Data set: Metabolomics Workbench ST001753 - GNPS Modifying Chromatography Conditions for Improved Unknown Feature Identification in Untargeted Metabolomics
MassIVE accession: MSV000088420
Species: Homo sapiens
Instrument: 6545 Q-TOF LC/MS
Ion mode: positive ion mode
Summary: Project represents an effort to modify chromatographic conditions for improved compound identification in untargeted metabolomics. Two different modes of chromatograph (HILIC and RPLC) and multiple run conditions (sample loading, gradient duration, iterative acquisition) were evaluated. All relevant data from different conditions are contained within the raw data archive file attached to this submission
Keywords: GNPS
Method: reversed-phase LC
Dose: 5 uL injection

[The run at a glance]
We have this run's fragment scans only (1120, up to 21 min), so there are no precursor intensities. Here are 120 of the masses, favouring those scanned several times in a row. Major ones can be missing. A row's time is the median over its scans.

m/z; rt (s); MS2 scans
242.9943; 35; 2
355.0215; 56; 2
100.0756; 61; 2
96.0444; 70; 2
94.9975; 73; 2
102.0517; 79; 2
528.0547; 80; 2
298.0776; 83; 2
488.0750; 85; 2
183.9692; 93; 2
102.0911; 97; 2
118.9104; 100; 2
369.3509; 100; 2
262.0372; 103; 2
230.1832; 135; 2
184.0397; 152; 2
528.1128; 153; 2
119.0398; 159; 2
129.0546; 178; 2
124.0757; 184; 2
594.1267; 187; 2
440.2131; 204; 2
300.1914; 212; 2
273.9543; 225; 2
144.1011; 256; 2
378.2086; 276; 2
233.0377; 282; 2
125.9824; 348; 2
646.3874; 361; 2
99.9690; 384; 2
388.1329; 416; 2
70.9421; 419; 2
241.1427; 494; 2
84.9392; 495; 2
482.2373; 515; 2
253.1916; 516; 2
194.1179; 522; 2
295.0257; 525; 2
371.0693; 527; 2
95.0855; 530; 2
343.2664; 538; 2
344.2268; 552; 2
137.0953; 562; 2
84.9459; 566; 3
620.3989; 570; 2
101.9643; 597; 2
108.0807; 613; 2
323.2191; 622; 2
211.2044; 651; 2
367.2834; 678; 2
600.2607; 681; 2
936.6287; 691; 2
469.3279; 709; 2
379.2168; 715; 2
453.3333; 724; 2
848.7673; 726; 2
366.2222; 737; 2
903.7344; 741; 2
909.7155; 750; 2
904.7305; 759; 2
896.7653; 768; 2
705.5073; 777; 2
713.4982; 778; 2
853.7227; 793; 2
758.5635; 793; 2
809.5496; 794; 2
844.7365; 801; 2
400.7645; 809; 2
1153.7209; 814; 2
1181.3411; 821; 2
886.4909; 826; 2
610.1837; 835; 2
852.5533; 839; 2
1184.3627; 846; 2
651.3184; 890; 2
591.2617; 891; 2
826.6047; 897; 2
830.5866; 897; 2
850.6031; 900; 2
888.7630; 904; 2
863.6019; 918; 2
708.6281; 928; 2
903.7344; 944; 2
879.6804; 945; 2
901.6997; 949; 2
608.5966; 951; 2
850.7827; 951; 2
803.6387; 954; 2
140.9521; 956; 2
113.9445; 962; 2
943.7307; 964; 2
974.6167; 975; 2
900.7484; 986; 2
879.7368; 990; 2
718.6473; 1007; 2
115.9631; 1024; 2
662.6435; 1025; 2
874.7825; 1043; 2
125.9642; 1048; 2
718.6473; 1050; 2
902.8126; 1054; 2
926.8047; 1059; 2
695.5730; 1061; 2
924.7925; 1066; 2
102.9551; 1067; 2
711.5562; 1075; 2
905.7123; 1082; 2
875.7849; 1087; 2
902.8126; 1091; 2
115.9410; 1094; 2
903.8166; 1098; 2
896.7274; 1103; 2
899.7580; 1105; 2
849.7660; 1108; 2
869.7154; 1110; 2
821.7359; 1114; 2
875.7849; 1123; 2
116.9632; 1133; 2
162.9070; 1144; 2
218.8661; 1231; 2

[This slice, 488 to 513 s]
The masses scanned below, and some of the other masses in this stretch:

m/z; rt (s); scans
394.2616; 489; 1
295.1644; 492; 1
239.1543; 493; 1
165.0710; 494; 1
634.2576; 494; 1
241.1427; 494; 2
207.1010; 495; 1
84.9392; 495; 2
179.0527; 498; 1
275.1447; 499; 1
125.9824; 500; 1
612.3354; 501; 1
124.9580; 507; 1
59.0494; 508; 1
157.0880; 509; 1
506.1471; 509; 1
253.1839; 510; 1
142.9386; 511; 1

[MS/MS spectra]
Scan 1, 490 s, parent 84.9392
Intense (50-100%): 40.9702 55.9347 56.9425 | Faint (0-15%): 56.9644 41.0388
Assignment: Reads as inorganic or metal-containing ion.

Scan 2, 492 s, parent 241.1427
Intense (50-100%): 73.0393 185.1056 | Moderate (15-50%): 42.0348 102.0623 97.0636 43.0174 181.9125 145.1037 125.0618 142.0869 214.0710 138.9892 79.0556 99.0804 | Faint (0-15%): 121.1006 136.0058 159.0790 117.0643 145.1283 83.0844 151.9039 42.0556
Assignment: Fragments with one fitting formula: 121.1006 C9H13+, 83.0844 C6H11+, 43.0174 C2H3O+, 42.0348 C2H4N+.

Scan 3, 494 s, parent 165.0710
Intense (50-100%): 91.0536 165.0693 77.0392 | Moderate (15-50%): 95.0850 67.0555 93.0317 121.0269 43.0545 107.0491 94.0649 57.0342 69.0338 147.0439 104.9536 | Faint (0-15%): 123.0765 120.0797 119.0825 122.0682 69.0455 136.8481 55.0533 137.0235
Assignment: Fragments with one fitting formula: 91.0536 C7H7+, 57.0342 C3H5O+, 55.0533 C4H7+, 43.0545 C3H7+. Commonly read as 91.0536 (benzyl or tropylium), though other structures fit.

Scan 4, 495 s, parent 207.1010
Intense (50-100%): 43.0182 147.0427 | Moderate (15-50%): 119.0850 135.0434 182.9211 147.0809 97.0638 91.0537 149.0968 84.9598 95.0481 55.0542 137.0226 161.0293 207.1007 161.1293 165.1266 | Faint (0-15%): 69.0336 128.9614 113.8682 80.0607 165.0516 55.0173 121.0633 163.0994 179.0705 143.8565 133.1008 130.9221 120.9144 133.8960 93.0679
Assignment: Ion C12H15O3+, likely [M+H]+ of C12H14O3; structure open.
Peaks: 43.0182: C2H3O+; 55.0173: C3H3O+; 55.0542: C4H7+; 69.0336: C4H5O+; 91.0537: C7H7+; 95.0481: C6H7O+; 97.0638: C6H9O+; 119.0850: C9H11+; 133.1008: C10H13+; 135.0434: C8H7O2+; 137.0226: C7H5O3+; 147.0427: C9H7O2+; 147.0809: C10H11O+; 149.0968: C10H13O+; 179.0705: C10H11O3+; 207.1007: precursor

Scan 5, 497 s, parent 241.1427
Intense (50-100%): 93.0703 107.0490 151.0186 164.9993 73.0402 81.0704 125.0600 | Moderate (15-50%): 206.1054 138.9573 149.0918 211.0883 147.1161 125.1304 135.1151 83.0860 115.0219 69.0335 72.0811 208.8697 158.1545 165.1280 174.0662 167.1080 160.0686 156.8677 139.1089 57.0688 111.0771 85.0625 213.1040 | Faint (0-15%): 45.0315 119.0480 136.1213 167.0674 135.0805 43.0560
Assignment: Tentative composition C13H21O4+. Much of the strong signal is not assigned to this ion.

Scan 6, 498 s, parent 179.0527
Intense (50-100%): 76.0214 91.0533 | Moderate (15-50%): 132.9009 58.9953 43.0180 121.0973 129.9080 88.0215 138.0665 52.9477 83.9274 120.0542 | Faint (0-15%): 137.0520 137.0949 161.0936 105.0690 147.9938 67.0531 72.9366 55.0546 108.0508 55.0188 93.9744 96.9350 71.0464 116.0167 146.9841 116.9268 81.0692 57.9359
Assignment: Fragments with one fitting formula: 55.0546 C4H7+, 55.0188 C3H3O+, 43.0180 C2H3O+.

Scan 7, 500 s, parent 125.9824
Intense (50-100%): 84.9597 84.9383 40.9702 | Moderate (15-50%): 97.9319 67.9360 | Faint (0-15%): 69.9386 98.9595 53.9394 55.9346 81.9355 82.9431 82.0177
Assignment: Reads as inorganic or metal-containing ion.

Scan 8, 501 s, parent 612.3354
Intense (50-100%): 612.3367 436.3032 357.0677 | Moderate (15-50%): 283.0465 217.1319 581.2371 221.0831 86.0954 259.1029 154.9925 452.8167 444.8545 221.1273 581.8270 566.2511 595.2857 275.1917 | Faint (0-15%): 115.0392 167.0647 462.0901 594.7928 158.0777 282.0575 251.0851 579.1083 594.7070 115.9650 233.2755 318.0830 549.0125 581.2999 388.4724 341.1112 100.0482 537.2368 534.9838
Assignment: Losses from the precursor: C6H8O6 to 436.3032. Fragments with one fitting formula: 115.0392 C5H7O3+, 86.0954 C5H12N+. Commonly read as 86.0954 (leucine or isoleucine immonium), though other structures fit.

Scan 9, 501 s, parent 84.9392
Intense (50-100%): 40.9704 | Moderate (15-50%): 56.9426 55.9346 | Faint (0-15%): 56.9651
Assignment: Reads as inorganic or metal-containing ion.

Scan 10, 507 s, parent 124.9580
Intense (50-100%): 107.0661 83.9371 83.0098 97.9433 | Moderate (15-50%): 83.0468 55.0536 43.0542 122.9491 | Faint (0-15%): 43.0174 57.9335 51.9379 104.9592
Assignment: Unassigned.

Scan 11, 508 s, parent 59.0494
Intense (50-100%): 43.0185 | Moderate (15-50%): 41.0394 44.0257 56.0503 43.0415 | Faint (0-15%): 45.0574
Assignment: Tentative composition C3H7O+.
Peaks: 41.0394: C3H5+; 43.0185: C2H3O+
Structure candidates for C3H6O [M+H]+, most likely first: Propanal, CCC=O, p=17%; other, p=83%

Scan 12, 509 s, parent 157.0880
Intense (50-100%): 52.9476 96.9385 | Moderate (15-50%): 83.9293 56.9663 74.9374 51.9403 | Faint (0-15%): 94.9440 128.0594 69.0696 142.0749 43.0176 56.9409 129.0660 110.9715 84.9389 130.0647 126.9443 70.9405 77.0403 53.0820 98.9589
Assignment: No annotation.

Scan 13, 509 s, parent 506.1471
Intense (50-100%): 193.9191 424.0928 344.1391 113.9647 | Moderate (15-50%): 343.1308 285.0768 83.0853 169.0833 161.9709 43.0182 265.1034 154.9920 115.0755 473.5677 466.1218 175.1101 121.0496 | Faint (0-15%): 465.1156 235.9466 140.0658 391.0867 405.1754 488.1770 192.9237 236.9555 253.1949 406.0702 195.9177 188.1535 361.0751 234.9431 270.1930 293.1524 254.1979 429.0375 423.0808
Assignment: Fragments with one fitting formula: 83.0853 C6H11+, 43.0182 C2H3O+.

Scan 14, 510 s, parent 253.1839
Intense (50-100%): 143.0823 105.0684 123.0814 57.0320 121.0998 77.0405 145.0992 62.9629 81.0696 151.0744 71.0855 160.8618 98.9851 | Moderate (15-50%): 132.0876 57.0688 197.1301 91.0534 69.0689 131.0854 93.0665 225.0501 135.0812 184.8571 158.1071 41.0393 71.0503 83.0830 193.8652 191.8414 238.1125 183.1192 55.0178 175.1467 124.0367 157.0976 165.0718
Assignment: Fragments with one fitting formula: 41.0393 C3H5+.

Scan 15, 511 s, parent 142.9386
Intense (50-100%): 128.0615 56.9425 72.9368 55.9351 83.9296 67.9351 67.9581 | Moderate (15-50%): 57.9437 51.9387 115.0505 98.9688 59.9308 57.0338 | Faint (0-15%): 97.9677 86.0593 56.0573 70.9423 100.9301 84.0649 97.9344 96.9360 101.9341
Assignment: Unassigned.

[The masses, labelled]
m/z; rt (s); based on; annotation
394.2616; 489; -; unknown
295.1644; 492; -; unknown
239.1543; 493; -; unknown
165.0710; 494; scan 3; unknown
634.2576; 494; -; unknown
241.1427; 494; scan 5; tentatively C13H21O4+ (the spectrum may be mixed)
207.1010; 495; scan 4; probably C12H14O3 [M+H]+
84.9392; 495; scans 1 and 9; probably an inorganic or metal-containing ion
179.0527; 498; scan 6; unknown
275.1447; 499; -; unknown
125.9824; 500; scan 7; probably an inorganic or metal-containing ion
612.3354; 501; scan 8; unknown
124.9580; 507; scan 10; unknown
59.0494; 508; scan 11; tentatively C3H7O+
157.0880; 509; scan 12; unknown
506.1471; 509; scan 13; unknown
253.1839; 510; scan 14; unknown
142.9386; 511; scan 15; unknown